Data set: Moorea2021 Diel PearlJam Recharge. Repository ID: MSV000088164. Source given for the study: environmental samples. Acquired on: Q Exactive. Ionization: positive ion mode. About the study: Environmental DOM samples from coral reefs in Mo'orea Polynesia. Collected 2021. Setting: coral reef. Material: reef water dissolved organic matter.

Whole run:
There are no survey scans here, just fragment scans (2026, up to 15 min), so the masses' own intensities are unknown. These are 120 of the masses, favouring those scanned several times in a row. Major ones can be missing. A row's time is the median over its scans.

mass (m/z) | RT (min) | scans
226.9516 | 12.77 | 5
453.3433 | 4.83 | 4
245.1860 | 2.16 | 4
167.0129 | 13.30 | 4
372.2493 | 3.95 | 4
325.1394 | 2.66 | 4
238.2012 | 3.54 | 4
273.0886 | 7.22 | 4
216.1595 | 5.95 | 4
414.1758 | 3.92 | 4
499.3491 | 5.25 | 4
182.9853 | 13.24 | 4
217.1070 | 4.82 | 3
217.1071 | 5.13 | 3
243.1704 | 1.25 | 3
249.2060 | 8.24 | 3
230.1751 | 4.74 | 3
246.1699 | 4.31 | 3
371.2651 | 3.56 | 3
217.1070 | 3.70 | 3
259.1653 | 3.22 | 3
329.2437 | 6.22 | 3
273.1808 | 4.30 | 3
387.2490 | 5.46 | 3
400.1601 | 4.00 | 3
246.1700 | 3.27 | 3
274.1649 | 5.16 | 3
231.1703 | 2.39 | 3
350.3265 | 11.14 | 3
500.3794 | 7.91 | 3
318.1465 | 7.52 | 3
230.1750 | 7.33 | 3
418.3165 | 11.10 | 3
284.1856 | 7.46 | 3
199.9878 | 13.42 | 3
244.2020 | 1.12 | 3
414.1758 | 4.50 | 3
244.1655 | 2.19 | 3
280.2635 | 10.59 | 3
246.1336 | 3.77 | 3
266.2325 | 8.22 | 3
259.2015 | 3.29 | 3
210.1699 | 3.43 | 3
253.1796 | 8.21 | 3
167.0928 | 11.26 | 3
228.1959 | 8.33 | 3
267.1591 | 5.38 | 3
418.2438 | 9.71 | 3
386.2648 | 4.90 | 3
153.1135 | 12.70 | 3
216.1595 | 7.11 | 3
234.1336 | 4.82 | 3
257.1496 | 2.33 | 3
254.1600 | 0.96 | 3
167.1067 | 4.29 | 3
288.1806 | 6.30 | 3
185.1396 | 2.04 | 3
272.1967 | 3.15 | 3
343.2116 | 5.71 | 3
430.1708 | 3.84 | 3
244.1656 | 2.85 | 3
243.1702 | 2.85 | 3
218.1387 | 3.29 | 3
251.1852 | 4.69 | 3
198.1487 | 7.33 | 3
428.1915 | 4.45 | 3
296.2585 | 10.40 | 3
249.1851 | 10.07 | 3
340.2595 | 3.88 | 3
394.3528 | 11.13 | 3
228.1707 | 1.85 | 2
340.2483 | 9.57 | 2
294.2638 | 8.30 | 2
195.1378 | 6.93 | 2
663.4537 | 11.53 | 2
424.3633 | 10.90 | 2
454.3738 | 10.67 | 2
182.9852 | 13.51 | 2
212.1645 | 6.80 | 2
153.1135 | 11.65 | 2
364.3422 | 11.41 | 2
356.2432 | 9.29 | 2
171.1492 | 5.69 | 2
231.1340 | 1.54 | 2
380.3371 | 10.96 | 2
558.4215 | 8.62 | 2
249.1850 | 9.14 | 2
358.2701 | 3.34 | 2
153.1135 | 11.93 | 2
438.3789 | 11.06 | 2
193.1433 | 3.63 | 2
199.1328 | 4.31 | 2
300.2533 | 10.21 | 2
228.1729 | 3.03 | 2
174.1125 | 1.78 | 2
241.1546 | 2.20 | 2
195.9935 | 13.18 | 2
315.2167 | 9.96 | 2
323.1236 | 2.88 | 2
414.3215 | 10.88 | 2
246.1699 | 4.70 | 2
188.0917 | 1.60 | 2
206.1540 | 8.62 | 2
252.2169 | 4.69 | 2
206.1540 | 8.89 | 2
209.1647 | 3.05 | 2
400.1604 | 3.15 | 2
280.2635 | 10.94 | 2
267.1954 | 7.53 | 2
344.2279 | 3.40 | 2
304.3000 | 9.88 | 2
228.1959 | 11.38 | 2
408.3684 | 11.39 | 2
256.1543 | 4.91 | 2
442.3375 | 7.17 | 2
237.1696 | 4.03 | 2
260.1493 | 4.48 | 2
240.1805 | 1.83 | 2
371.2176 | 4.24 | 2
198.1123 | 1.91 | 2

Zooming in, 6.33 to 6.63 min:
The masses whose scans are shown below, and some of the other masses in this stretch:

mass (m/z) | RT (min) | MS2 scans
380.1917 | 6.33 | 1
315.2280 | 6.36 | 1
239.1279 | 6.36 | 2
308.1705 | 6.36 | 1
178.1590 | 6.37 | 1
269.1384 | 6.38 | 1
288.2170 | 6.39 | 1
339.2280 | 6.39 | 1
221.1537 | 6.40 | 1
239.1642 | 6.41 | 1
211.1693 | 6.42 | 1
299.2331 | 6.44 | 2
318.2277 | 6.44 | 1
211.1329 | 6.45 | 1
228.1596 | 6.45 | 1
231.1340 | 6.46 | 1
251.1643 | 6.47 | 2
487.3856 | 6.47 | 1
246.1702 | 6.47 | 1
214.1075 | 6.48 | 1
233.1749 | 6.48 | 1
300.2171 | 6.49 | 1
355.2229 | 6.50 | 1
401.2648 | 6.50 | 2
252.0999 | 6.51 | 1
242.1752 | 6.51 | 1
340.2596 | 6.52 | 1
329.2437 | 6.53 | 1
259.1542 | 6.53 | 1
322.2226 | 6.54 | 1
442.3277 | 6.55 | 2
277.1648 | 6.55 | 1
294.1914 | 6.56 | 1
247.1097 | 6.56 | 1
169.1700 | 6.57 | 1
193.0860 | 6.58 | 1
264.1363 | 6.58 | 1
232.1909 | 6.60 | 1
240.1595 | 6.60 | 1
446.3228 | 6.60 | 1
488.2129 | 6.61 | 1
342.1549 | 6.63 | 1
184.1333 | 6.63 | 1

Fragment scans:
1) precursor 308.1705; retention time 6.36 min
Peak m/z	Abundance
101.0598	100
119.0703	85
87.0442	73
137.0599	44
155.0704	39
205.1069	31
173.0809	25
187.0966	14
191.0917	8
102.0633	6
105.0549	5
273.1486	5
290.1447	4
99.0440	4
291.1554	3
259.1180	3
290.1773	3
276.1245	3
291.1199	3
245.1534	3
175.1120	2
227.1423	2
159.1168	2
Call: C13H26NO7+; most likely C13H22O7 as [M+NH4]+. No structure assigned. Class: Carboxylic acids and derivatives.
Peaks:
m/z 205.1069 C9H17O5+ (loss of C4H9NO2)
m/z 191.0917 C8H15O5+ (loss of C5H11NO2)
m/z 187.0966 C9H15O4+ (loss of C4H11NO3)
m/z 173.0809 C8H13O4+ (loss of C5H13NO3)
m/z 155.0704 C8H11O3+
m/z 137.0599 C8H9O2+
m/z 119.0703 C5H11O3+ (loss of C8H15NO4)
m/z 105.0549 C4H9O3+
m/z 101.0598 C5H9O2+
m/z 87.0442 C4H7O2+
Chance of each structure for C13H22O7 [M+NH4]+:
COC(=O)CC(C)OC(=O)CC(C)OC(=O)CC(C)O: 0.51
not listed: 0.49

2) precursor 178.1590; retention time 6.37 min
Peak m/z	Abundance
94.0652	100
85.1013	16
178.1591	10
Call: C12H20N+; most likely C12H19N as [M+H]+. No structure assigned. Class: Organonitrogen compounds.
Peaks:
m/z 178.1591 C12H20N+ (precursor)
m/z 94.0652 C6H8N+ (loss of C6H12)
m/z 85.1013 C6H13+ (loss of C6H7N)

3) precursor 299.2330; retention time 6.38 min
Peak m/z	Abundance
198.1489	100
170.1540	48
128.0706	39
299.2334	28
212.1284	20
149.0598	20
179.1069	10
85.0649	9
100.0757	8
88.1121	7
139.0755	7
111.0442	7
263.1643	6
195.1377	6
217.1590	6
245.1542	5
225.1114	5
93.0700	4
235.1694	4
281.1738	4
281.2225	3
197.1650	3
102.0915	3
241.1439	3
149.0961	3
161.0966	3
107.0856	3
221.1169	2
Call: C16H31N2O3+; most likely C16H30N2O3 as [M+H]+. No structure assigned.
Peaks:
m/z 299.2334 C16H31N2O3+ (precursor)
m/z 217.1590 C15H21O+
m/z 212.1284 C11H18NO3+ (loss of C5H13N)
m/z 198.1489 C11H20NO2+ (loss of C5H11NO)
m/z 195.1377 C12H19O2+ (loss of C4H12N2O)
m/z 170.1540 C10H20NO+ (loss of C6H11NO2)
m/z 149.0598 C9H9O2+
m/z 139.0755 C8H11O2+ (loss of C8H20N2O)
m/z 128.0706 C6H10NO2+ (loss of C10H21NO)
m/z 111.0442 C6H7O2+ (loss of C10H24N2O)
m/z 100.0757 C5H10NO+ (loss of C11H21NO2)
m/z 93.0700 C7H9+
m/z 88.1121 C5H14N+
m/z 85.0649 C5H9O+

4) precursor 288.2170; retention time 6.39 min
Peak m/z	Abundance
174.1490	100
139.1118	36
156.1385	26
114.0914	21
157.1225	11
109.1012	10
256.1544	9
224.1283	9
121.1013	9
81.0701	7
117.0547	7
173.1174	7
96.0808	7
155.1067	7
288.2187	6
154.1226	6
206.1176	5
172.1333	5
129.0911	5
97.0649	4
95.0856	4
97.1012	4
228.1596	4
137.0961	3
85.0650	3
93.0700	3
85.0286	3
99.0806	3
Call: Composition C15H30NO4+; not identified further.
Peaks:
m/z 288.2187 C15H30NO4+ (precursor)
m/z 174.1490 C9H20NO2+ (loss of C6H10O2)
m/z 173.1174 C9H17O3+ (loss of C6H13NO)
m/z 172.1333 C9H18NO2+ (loss of C6H12O2)
m/z 157.1225 C9H17O2+ (loss of C6H13NO2)
m/z 156.1385 C9H18NO+ (loss of C6H12O3)
m/z 155.1067 C9H15O2+ (loss of C6H15NO2)
m/z 154.1226 C9H16NO+ (loss of C6H14O3)
m/z 139.1118 C9H15O+ (loss of C6H15NO3)
m/z 129.0911 C7H13O2+ (loss of C8H17NO2)
m/z 121.1013 C9H13+
m/z 117.0547 C5H9O3+ (loss of C10H21NO)
m/z 114.0914 C6H12NO+ (loss of C9H18O3)
m/z 109.1012 C8H13+ (loss of C7H17NO4)
m/z 97.0649 C6H9O+ (loss of C9H21NO3)
m/z 96.0808 C6H10N+ (loss of C9H20O4)
m/z 81.0701 C6H9+

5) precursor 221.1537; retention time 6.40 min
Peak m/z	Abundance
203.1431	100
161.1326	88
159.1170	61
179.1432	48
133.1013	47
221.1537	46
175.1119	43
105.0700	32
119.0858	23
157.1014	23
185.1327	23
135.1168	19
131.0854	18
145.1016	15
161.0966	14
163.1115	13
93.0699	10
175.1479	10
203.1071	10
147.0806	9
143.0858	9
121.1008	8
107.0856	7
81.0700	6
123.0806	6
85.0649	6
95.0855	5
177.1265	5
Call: Composition C14H21O2+; not identified further.
Peaks:
m/z 221.1537 C14H21O2+ (precursor)
m/z 203.1431 C14H19O+ (loss of H2O)
m/z 185.1327 C14H17+ (loss of 2 H2O)
m/z 179.1432 C12H19O+ (loss of C2H2O)
m/z 175.1479 C13H19+ (loss of CH2O2)
m/z 175.1119 C12H15O+ (loss of C2H6O)
m/z 163.1115 C11H15O+ (loss of C3H6O)
m/z 161.1326 C12H17+ (loss of C2H4O2)
m/z 161.0966 C11H13O+ (loss of C3H8O)
m/z 159.1170 C12H15+ (loss of C2H6O2)
m/z 157.1014 C12H13+
m/z 147.0806 C10H11O+ (loss of C4H10O)
m/z 145.1016 C11H13+ (loss of C3H8O2)
m/z 143.0858 C11H11+
m/z 135.1168 C10H15+ (loss of C4H6O2)
m/z 133.1013 C10H13+ (loss of C4H8O2)
m/z 131.0854 C10H11+ (loss of C4H10O2)
m/z 123.0806 C8H11O+ (loss of C6H10O)
m/z 121.1008 C9H13+ (loss of C5H8O2)
m/z 119.0858 C9H11+ (loss of C5H10O2)
m/z 107.0856 C8H11+ (loss of C6H10O2)
m/z 105.0700 C8H9+ (loss of C6H12O2)
m/z 95.0855 C7H11+ (loss of C7H10O2)
m/z 93.0699 C7H9+ (loss of C7H12O2)
m/z 85.0649 C5H9O+ (loss of C9H12O)
m/z 81.0700 C6H9+ (loss of C8H12O2)

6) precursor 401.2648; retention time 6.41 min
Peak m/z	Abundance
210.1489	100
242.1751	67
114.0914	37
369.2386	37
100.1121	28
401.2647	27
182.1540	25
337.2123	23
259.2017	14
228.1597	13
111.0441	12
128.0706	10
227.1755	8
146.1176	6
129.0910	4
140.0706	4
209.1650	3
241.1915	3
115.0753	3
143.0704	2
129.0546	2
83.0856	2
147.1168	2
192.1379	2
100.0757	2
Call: C20H37N2O6+; most likely C20H36N2O6 as [M+H]+. No structure assigned. Class: Fatty Acyls.
Peaks:
m/z 401.2647 C20H37N2O6+ (precursor)
m/z 369.2386 C19H33N2O5+ (loss of CH4O)
m/z 337.2123 C18H29N2O4+
m/z 259.2017 C13H27N2O3+ (loss of C7H10O3)
m/z 242.1751 C13H24NO3+ (loss of C7H13NO3)
m/z 228.1597 C12H22NO3+ (loss of C8H15NO3)
m/z 227.1755 C12H23N2O2+ (loss of C8H14O4)
m/z 210.1489 C12H20NO2+ (loss of C8H17NO4)
m/z 182.1540 C11H20NO+
m/z 146.1176 C7H16NO2+
m/z 128.0706 C6H10NO2+
m/z 114.0914 C6H12NO+
m/z 111.0441 C6H7O2+
m/z 100.1121 C6H14N+
Chance of each structure for C20H36N2O6 [M+H]+:
COC(=O)CCCCC(=O)NCCCCCCNC(=O)CCCCC(=O)OC: 0.24
O=C(O)CCCCCC(=O)NCCCCCCNC(=O)CCCCCC(=O)O: 0.03
not listed: 0.73

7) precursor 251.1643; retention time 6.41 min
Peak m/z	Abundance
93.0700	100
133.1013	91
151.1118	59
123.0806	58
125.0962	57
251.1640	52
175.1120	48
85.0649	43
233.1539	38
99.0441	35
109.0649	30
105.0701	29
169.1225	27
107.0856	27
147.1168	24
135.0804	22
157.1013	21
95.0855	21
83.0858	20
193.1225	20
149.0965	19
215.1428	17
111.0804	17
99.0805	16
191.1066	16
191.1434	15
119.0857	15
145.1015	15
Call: Composition C15H23O3+; not identified further.
Peaks:
m/z 251.1640 C15H23O3+ (precursor)
m/z 233.1539 C15H21O2+ (loss of H2O)
m/z 215.1428 C15H19O+ (loss of 2 H2O)
m/z 193.1225 C12H17O2+ (loss of C3H6O)
m/z 191.1434 C13H19O+ (loss of C2H4O2)
m/z 191.1066 C12H15O2+ (loss of C3H8O)
m/z 175.1120 C12H15O+ (loss of C3H8O2)
m/z 169.1225 C10H17O2+ (loss of C5H6O)
m/z 157.1013 C12H13+
m/z 151.1118 C10H15O+ (loss of C5H8O2)
m/z 149.0965 C10H13O+ (loss of C5H10O2)
m/z 147.1168 C11H15+ (loss of C4H8O3)
m/z 145.1015 C11H13+ (loss of C4H10O3)
m/z 135.0804 C9H11O+ (loss of C6H12O2)
m/z 133.1013 C10H13+ (loss of C5H10O3)
m/z 125.0962 C8H13O+ (loss of C7H10O2)
m/z 123.0806 C8H11O+ (loss of C7H12O2)
m/z 119.0857 C9H11+ (loss of C6H12O3)
m/z 111.0804 C7H11O+ (loss of C8H12O2)
m/z 109.0649 C7H9O+ (loss of C8H14O2)
m/z 107.0856 C8H11+ (loss of C7H12O3)
m/z 105.0701 C8H9+ (loss of C7H14O3)
m/z 99.0805 C6H11O+ (loss of C9H12O2)
m/z 99.0441 C5H7O2+ (loss of C10H16O)
m/z 95.0855 C7H11+ (loss of C8H12O3)
m/z 93.0700 C7H9+ (loss of C8H14O3)
m/z 85.0649 C5H9O+ (loss of C10H14O2)
m/z 83.0858 C6H11+ (loss of C9H12O3)

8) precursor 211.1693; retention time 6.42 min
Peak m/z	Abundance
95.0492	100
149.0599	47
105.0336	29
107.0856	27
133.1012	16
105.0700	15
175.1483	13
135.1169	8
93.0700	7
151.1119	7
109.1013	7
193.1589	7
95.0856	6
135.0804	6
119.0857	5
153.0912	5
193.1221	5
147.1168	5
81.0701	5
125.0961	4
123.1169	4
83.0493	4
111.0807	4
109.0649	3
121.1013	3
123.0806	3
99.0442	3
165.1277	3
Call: C13H23O2+; most likely C13H22O2 as [M+H]+. No structure assigned.
Peaks:
m/z 193.1589 C13H21O+ (loss of H2O)
m/z 175.1483 C13H19+ (loss of 2 H2O)
m/z 153.0912 C9H13O2+ (loss of C4H10)
m/z 151.1119 C10H15O+ (loss of C3H8O)
m/z 147.1168 C11H15+
m/z 135.1169 C10H15+ (loss of C3H8O2)
m/z 133.1012 C10H13+
m/z 125.0961 C8H13O+ (loss of C5H10O)
m/z 123.1169 C9H15+ (loss of C4H8O2)
m/z 109.1013 C8H13+ (loss of C5H10O2)
m/z 107.0856 C8H11+ (loss of C5H12O2)
m/z 105.0700 C8H9+
m/z 95.0856 C7H11+ (loss of C6H12O2)
m/z 95.0492 C6H7O+ (loss of C7H16O)
m/z 93.0700 C7H9+ (loss of C6H14O2)
m/z 81.0701 C6H9+ (loss of C7H14O2)

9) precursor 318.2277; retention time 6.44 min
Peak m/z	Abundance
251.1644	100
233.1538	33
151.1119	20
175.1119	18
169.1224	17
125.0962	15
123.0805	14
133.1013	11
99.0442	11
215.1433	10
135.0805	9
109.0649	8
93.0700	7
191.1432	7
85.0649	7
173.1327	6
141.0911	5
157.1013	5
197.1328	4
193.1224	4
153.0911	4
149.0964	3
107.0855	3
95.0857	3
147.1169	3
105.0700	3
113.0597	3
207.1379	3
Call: C16H32NO5+; most likely C16H28O5 as [M+NH4]+. No structure assigned.
Peaks:
m/z 251.1644 C15H23O3+
m/z 233.1538 C15H21O2+
m/z 215.1433 C15H19O+
m/z 191.1432 C13H19O+
m/z 173.1327 C13H17+
m/z 169.1224 C10H17O2+ (loss of C6H15NO3)
m/z 157.1013 C12H13+
m/z 151.1119 C10H15O+
m/z 141.0911 C8H13O2+ (loss of C8H19NO3)
m/z 135.0805 C9H11O+
m/z 133.1013 C10H13+
m/z 125.0962 C8H13O+ (loss of C8H19NO4)
m/z 123.0805 C8H11O+
m/z 109.0649 C7H9O+
m/z 99.0442 C5H7O2+
m/z 93.0700 C7H9+
m/z 85.0649 C5H9O+

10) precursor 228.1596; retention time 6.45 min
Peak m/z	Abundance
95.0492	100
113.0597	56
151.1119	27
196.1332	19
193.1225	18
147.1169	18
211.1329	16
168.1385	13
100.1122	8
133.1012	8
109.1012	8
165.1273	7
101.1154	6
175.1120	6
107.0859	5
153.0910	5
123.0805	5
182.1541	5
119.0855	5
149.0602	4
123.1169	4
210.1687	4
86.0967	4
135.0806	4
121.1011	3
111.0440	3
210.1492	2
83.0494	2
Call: Composition C12H22NO3+; not identified further.
Peaks:
m/z 211.1329 C12H19O3+ (loss of NH3)
m/z 196.1332 C11H18NO2+ (loss of CH4O)
m/z 193.1225 C12H17O2+ (loss of H2O + NH3)
m/z 182.1541 C11H20NO+ (loss of CH2O2)
m/z 175.1120 C12H15O+ (loss of 2 H2O + NH3)
m/z 168.1385 C10H18NO+ (loss of C2H4O2)
m/z 165.1273 C11H17O+ (loss of CH5NO2)
m/z 153.0910 C9H13O2+ (loss of C3H9NO)
m/z 151.1119 C10H15O+ (loss of C2H7NO2)
m/z 147.1169 C11H15+
m/z 133.1012 C10H13+
m/z 123.1169 C9H15+ (loss of C3H7NO3)
m/z 123.0805 C8H11O+ (loss of C4H11NO2)
m/z 119.0855 C9H11+
m/z 113.0597 C6H9O2+ (loss of C6H13NO)
m/z 109.1012 C8H13+ (loss of C4H9NO3)
m/z 107.0859 C8H11+ (loss of C4H11NO3)
m/z 95.0492 C6H7O+ (loss of C6H15NO2)

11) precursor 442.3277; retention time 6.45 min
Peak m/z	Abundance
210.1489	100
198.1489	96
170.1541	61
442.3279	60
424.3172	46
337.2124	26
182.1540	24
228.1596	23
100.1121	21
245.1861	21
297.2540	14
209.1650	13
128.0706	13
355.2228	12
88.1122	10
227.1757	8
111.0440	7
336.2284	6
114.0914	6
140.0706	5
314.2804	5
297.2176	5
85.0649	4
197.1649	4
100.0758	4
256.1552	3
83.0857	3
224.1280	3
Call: Composition C23H44N3O5+; not identified further.
Peaks:
m/z 442.3279 C23H44N3O5+ (precursor)
m/z 424.3172 C23H42N3O4+ (loss of H2O)
m/z 355.2228 C18H31N2O5+ (loss of C5H13N)
m/z 314.2804 C17H36N3O2+ (loss of C6H8O3)
m/z 297.2540 C17H33N2O2+ (loss of C6H11NO3)
m/z 297.2176 C16H29N2O3+ (loss of C7H15NO2)
m/z 245.1861 C12H25N2O3+ (loss of C11H19NO2)
m/z 228.1596 C12H22NO3+
m/z 227.1757 C12H23N2O2+
m/z 210.1489 C12H20NO2+
m/z 209.1650 C12H21N2O+
m/z 198.1489 C11H20NO2+
m/z 182.1540 C11H20NO+
m/z 170.1541 C10H20NO+
m/z 140.0706 C7H10NO2+
m/z 128.0706 C6H10NO2+
m/z 114.0914 C6H12NO+
m/z 111.0440 C6H7O2+
m/z 100.1121 C6H14N+
m/z 88.1122 C5H14N+

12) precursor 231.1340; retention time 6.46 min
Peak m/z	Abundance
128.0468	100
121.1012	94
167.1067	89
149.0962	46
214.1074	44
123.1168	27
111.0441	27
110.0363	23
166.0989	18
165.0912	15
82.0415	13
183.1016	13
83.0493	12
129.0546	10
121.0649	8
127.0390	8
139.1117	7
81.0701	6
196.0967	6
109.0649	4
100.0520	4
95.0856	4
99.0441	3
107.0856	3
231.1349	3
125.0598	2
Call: C10H19N2O4+; most likely C10H15NO4 as [M+NH4]+. No structure assigned.
Peaks:
m/z 231.1349 C10H19N2O4+ (precursor)
m/z 214.1074 C10H16NO4+ (loss of NH3)
m/z 196.0967 C10H14NO3+ (loss of H2O + NH3)
m/z 139.1117 C9H15O+ (loss of CH4N2O3)
m/z 129.0546 C6H9O3+ (loss of C4H10N2O)
m/z 127.0390 C6H7O3+ (loss of C4H12N2O)
m/z 123.1168 C9H15+ (loss of CH4N2O4)
m/z 121.1012 C9H13+ (loss of CH6N2O4)
m/z 121.0649 C8H9O+
m/z 111.0441 C6H7O2+ (loss of C4H12N2O2)
m/z 110.0363 C6H6O2+•
m/z 109.0649 C7H9O+ (loss of C3H10N2O3)
m/z 83.0493 C5H7O+ (loss of C5H12N2O3)
m/z 81.0701 C6H9+ (loss of C4H10N2O4)

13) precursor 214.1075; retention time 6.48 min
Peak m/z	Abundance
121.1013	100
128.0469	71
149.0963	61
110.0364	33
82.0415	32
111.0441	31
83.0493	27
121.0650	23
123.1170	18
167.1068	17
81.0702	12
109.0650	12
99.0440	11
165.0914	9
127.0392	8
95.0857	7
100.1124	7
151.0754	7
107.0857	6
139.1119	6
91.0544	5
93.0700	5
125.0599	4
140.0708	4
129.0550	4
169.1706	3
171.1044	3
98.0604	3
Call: Comes out with scan 12, and together they fit one molecule, C10H15NO4, as [M+NH4]+ there and [M+H]+ here. The ion is then C10H16NO4+.
Peaks:
m/z 151.0754 C9H11O2+ (loss of CH5NO2)
m/z 140.0708 C7H10NO2+ (loss of C3H6O2)
m/z 139.1119 C9H15O+ (loss of CHNO3)
m/z 129.0550 C6H9O3+ (loss of C4H7NO)
m/z 127.0392 C6H7O3+ (loss of C4H9NO)
m/z 125.0599 C7H9O2+ (loss of C3H7NO2)
m/z 123.1170 C9H15+ (loss of CHNO4)
m/z 121.1013 C9H13+ (loss of CH3NO4)
m/z 121.0650 C8H9O+ (loss of C2H7NO3)
m/z 111.0441 C6H7O2+ (loss of C4H9NO2)
m/z 110.0364 C6H6O2+•
m/z 109.0650 C7H9O+ (loss of C3H7NO3)
m/z 107.0857 C8H11+ (loss of C2H5NO4)
m/z 100.1124 C6H14N+ (loss of C4H2O4)
m/z 99.0440 C5H7O2+ (loss of C5H9NO2)
m/z 95.0857 C7H11+ (loss of C3H5NO4)
m/z 93.0700 C7H9+ (loss of C3H7NO4)
m/z 91.0544 C7H7+ (loss of C3H9NO4)
m/z 83.0493 C5H7O+ (loss of C5H9NO3)
m/z 81.0702 C6H9+ (loss of C4H7NO4)

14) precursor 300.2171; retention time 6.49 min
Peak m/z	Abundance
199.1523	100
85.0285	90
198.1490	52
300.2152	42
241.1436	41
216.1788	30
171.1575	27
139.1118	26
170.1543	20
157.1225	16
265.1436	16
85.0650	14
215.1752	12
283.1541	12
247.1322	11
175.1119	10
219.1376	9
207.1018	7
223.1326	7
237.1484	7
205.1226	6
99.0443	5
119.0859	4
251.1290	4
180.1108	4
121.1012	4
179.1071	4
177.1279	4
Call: acylcarnitine; CAR 9:1; C16H29NO4; [M+H]+.
Peaks:
m/z 300.2152 C16H30NO4+ (precursor)
m/z 241.1436 C13H21O4+ (loss of C3H9N)
m/z 237.1484 C14H21O3+
m/z 223.1326 C13H19O3+
m/z 219.1376 C14H19O2+
m/z 205.1226 C13H17O2+
m/z 198.1490 C11H20NO2+ (loss of C5H10O2)
m/z 170.1543 C10H20NO+ (loss of C6H10O3)
m/z 157.1225 C9H17O2+ (loss of C7H13NO2)
m/z 139.1118 C9H15O+ (loss of C7H15NO3)
m/z 121.1012 C9H13+ (loss of C7H17NO4)
m/z 119.0859 C9H11+
m/z 99.0443 C5H7O2+
m/z 85.0650 C5H9O+
m/z 85.0285 C4H5O2+

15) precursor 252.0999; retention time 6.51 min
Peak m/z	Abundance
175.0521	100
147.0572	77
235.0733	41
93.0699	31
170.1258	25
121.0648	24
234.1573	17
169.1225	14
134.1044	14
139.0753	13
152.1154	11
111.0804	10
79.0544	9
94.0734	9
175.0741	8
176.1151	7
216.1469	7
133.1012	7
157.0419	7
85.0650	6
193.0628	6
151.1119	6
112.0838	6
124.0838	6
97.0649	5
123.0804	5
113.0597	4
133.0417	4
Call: C10H19ClNO4+; most likely C10H15ClO4 as [M+NH4]+. No structure assigned.
Peaks:
m/z 235.0733 C10H16ClO4+ (loss of NH3)
m/z 193.0628 C8H14ClO3+ (loss of C2H5NO)
m/z 175.0521 C8H12ClO2+ (loss of C2H7NO2)
m/z 169.1225 C10H17O2+ (loss of H2ClNO2)
m/z 157.0419 C8H10ClO+
m/z 151.1119 C10H15O+
m/z 147.0572 C7H12ClO+ (loss of C3H7NO3)
m/z 139.0753 C8H11O2+
m/z 133.1012 C10H13+
m/z 123.0804 C8H11O+
m/z 121.0648 C8H9O+
m/z 113.0597 C6H9O2+ (loss of C4H10ClNO2)
m/z 111.0804 C7H11O+ (loss of C3H8ClNO3)
m/z 97.0649 C6H9O+ (loss of C4H10ClNO3)
m/z 93.0699 C7H9+
m/z 85.0650 C5H9O+ (loss of C5H10ClNO3)
m/z 79.0544 C6H7+

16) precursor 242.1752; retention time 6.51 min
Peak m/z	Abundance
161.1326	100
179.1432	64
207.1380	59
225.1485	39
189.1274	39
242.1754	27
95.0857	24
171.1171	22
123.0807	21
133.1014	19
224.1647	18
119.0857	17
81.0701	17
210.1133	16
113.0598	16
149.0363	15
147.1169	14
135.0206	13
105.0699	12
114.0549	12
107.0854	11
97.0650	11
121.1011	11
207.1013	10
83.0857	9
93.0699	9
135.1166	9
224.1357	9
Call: Composition C13H24NO3+; not identified further.
Peaks:
m/z 242.1754 C13H24NO3+ (precursor)
m/z 225.1485 C13H21O3+ (loss of NH3)
m/z 224.1647 C13H22NO2+ (loss of H2O)
m/z 207.1380 C13H19O2+ (loss of H2O + NH3)
m/z 189.1274 C13H17O+ (loss of 2 H2O + NH3)
m/z 179.1432 C12H19O+ (loss of CH5NO2)
m/z 171.1171 C13H15+
m/z 161.1326 C12H17+
m/z 147.1169 C11H15+
m/z 135.1166 C10H15+ (loss of C3H9NO3)
m/z 133.1014 C10H13+
m/z 123.0807 C8H11O+ (loss of C5H13NO2)
m/z 121.1011 C9H13+ (loss of C4H11NO3)
m/z 119.0857 C9H11+
m/z 114.0549 C5H8NO2+ (loss of C8H16O)
m/z 113.0598 C6H9O2+ (loss of C7H15NO)
m/z 107.0854 C8H11+ (loss of C5H13NO3)
m/z 105.0699 C8H9+
m/z 97.0650 C6H9O+ (loss of C7H15NO2)
m/z 95.0857 C7H11+ (loss of C6H13NO3)
m/z 93.0699 C7H9+ (loss of C6H15NO3)
m/z 83.0857 C6H11+ (loss of C7H13NO3)
m/z 81.0701 C6H9+ (loss of C7H15NO3)

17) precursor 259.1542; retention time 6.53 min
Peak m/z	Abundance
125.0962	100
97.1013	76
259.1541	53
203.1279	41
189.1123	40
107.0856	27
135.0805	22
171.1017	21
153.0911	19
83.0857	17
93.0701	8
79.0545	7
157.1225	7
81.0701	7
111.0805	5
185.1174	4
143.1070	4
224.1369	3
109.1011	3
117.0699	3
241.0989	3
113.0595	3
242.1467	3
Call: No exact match. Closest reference: Diethyl 2-methyl-3-oxosuccinate, CCOC(=O)C(=O)C(C)C(=O)OCC ([M+H]+ 203.0914), shifted by +56.0626 (+C4H8). 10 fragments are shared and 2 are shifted. Likely C13H22O5, observed as [M+H]+. The scaffold is a hypothesis.
Peaks:
m/z 259.1541 C13H23O5+ (precursor)
m/z 203.1279 C10H19O4+ (loss of C3H4O)
m/z 185.1174 C10H17O3+ (loss of C3H6O2)
m/z 157.1225 C9H17O2+ (loss of C4H6O3)
m/z 153.0911 C9H13O2+ (loss of C4H10O3)
m/z 135.0805 C9H11O+
m/z 125.0962 C8H13O+ (loss of C5H10O4)
m/z 107.0856 C8H11+ (loss of C5H12O5)
m/z 97.1013 C7H13+ (loss of C6H10O5)
m/z 93.0701 C7H9+ (loss of C6H14O5)
m/z 83.0857 C6H11+ (loss of C7H12O5)
m/z 81.0701 C6H9+ (loss of C7H14O5)
m/z 79.0545 C6H7+ (loss of C7H16O5)

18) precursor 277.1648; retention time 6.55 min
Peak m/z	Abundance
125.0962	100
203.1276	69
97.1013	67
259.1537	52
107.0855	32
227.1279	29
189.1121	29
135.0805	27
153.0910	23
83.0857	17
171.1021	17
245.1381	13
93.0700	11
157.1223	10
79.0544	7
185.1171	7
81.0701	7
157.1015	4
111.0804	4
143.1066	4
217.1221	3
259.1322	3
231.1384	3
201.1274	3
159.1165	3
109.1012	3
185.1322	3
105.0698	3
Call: C13H25O6+; most likely C13H24O6 as [M+H]+. No structure assigned.
Peaks:
m/z 259.1537 C13H23O5+ (loss of H2O)
m/z 245.1381 C12H21O5+ (loss of CH4O)
m/z 227.1279 C12H19O4+
m/z 203.1276 C10H19O4+ (loss of C3H6O2)
m/z 189.1121 C9H17O4+ (loss of C4H8O2)
m/z 185.1171 C10H17O3+ (loss of C3H8O3)
m/z 171.1021 C9H15O3+ (loss of C4H10O3)
m/z 157.1223 C9H17O2+ (loss of C4H8O4)
m/z 157.1015 C12H13+
m/z 135.0805 C9H11O+
m/z 125.0962 C8H13O+ (loss of C5H12O5)
m/z 107.0855 C8H11+
m/z 97.1013 C7H13+ (loss of C6H12O6)
m/z 93.0700 C7H9+
m/z 83.0857 C6H11+ (loss of C7H14O6)
m/z 81.0701 C6H9+ (loss of C7H16O6)
m/z 79.0544 C6H7+
Chance of each structure for C13H24O6 [M+H]+:
9-O-(2,3-dihydroxypropyl) 1-O-methyl nonanedioate, COC(=O)CCCCCCCC(=O)OCC(O)CO (in silico): 0.14
not listed: 0.86

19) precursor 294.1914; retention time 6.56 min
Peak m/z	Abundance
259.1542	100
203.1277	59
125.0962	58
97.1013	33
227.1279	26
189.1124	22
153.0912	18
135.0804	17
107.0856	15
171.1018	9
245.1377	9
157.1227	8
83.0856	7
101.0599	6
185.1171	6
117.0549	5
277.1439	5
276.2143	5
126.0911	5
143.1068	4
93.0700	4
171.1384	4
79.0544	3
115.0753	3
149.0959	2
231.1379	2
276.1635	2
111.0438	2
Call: Elutes with scan 18, and the two masses fit one molecule, C13H24O6, as [M+H]+ there and [M+NH4]+ here. So this ion is probably C13H28NO6+.
Peaks:
m/z 259.1542 C13H23O5+ (loss of H2O + NH3)
m/z 245.1377 C12H21O5+
m/z 227.1279 C12H19O4+
m/z 203.1277 C10H19O4+ (loss of C3H9NO2)
m/z 189.1124 C9H17O4+ (loss of C4H11NO2)
m/z 185.1171 C10H17O3+
m/z 171.1384 C10H19O2+ (loss of C3H9NO4)
m/z 157.1227 C9H17O2+ (loss of C4H11NO4)
m/z 153.0912 C9H13O2+
m/z 143.1068 C8H15O2+ (loss of C5H13NO4)
m/z 135.0804 C9H11O+
m/z 125.0962 C8H13O+
m/z 117.0549 C5H9O3+ (loss of C8H19NO3)
m/z 107.0856 C8H11+
m/z 101.0599 C5H9O2+ (loss of C8H19NO4)
m/z 97.1013 C7H13+ (loss of C6H15NO6)
m/z 93.0700 C7H9+
m/z 83.0856 C6H11+
Chance of each structure for C13H24O6 [M+NH4]+:
9-O-(2,3-dihydroxypropyl) 1-O-methyl nonanedioate, COC(=O)CCCCCCCC(=O)OCC(O)CO (in silico): 0.09
COC(=O)CCCCCCCC(=O)OC(CO)CO (in silico): 0.03
not listed: 0.88

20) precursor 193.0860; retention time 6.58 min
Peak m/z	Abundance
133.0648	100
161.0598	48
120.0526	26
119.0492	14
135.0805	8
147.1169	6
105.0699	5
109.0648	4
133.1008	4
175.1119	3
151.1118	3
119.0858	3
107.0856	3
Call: Composition C11H13O3+; not identified further.
Peaks:
m/z 161.0598 C10H9O2+ (loss of CH4O)
m/z 135.0805 C9H11O+ (loss of C2H2O2)
m/z 133.0648 C9H9O+ (loss of C2H4O2)
m/z 119.0492 C8H7O+ (loss of C3H6O2)
m/z 109.0648 C7H9O+ (loss of C4H4O2)
m/z 105.0699 C8H9+ (loss of C3H4O3)

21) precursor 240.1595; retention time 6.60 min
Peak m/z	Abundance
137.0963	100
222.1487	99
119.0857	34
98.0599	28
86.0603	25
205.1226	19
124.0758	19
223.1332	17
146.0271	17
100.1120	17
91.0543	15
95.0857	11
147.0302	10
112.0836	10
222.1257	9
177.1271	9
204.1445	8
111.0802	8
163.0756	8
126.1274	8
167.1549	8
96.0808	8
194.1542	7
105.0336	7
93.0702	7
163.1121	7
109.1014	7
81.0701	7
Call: Composition C13H22NO3+; not identified further.
Peaks:
m/z 223.1332 C13H19O3+ (loss of NH3)
m/z 222.1487 C13H20NO2+ (loss of H2O)
m/z 205.1226 C13H17O2+ (loss of H2O + NH3)
m/z 194.1542 C12H20NO+ (loss of CH2O2)
m/z 177.1271 C12H17O+ (loss of CH5NO2)
m/z 163.1121 C11H15O+ (loss of C2H7NO2)
m/z 163.0756 C10H11O2+
m/z 137.0963 C9H13O+ (loss of C4H9NO2)
m/z 126.1274 C8H16N+ (loss of C5H6O3)
m/z 124.0758 C7H10NO+ (loss of C6H12O2)
m/z 119.0857 C9H11+ (loss of C4H11NO3)
m/z 111.0802 C7H11O+ (loss of C6H11NO2)
m/z 109.1014 C8H13+ (loss of C5H9NO3)
m/z 105.0336 C7H5O+
m/z 100.1120 C6H14N+ (loss of C7H8O3)
m/z 98.0599 C5H8NO+ (loss of C8H14O2)
m/z 96.0808 C6H10N+ (loss of C7H12O3)
m/z 95.0857 C7H11+ (loss of C6H11NO3)
m/z 93.0702 C7H9+ (loss of C6H13NO3)
m/z 91.0543 C7H7+ (loss of C6H15NO3)
m/z 86.0603 C4H8NO+ (loss of C9H14O2)
m/z 81.0701 C6H9+ (loss of C7H13NO3)

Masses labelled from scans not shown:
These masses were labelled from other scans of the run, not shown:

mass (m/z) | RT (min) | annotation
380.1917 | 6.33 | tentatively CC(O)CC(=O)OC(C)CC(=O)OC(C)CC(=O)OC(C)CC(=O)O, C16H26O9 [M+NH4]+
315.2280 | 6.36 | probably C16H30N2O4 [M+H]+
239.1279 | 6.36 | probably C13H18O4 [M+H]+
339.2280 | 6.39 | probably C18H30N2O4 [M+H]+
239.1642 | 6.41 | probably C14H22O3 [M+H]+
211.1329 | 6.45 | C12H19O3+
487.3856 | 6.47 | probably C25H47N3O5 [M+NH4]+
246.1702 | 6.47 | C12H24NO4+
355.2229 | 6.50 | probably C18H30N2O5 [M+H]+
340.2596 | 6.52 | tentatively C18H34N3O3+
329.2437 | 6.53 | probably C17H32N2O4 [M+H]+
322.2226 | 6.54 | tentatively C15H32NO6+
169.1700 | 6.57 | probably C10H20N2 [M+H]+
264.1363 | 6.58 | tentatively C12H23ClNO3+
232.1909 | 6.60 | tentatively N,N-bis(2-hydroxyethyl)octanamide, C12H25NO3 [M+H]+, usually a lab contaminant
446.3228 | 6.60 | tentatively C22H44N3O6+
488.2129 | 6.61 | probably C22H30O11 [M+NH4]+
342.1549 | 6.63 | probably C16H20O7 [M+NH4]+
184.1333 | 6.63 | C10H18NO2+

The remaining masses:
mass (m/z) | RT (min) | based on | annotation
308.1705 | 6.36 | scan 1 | probably C13H22O7 [M+NH4]+
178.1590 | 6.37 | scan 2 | probably C12H19N [M+H]+
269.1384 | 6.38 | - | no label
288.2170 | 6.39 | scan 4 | C15H30NO4+
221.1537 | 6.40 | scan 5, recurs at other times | C14H21O2+ (perhaps background, or a peak's tail)
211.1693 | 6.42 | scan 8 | probably C13H22O2 [M+H]+
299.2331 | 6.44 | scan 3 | probably C16H30N2O3 [M+H]+
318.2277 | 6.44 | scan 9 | probably C16H28O5 [M+NH4]+
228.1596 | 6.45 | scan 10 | C12H22NO3+
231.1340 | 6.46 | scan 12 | probably C10H15NO4 [M+NH4]+
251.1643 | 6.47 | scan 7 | C15H23O3+
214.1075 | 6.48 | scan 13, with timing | probably [M+H]+ of the molecule that gives 231.1340 (C10H15NO4)
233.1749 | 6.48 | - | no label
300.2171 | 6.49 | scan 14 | CAR 9:1, C16H29NO4 [M+H]+
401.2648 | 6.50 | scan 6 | probably C20H36N2O6 [M+H]+
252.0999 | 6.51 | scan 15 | probably C10H15ClO4 [M+NH4]+
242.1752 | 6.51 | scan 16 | C13H24NO3+
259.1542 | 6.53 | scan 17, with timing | probably [M+H-H2O]+ of the molecule that gives 277.1648 (C13H24O6)
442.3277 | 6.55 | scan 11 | C23H44N3O5+
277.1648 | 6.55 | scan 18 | probably C13H24O6 [M+H]+
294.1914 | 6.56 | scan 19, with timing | probably [M+NH4]+ of the molecule that gives 277.1648 (C13H24O6)
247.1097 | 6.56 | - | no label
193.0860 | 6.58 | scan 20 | C11H13O3+
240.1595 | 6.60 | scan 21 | C13H22NO3+

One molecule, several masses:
- At 6.46 min, 2 masses probably come from one molecule, C10H15NO4: 231.1340 [M+NH4]+ and 214.1075 [M+H]+.
- At 6.55 min, 3 masses probably come from one molecule, C13H24O6: 277.1648 [M+H]+, 294.1914 [M+NH4]+ and 259.1542 [M+H-H2O]+.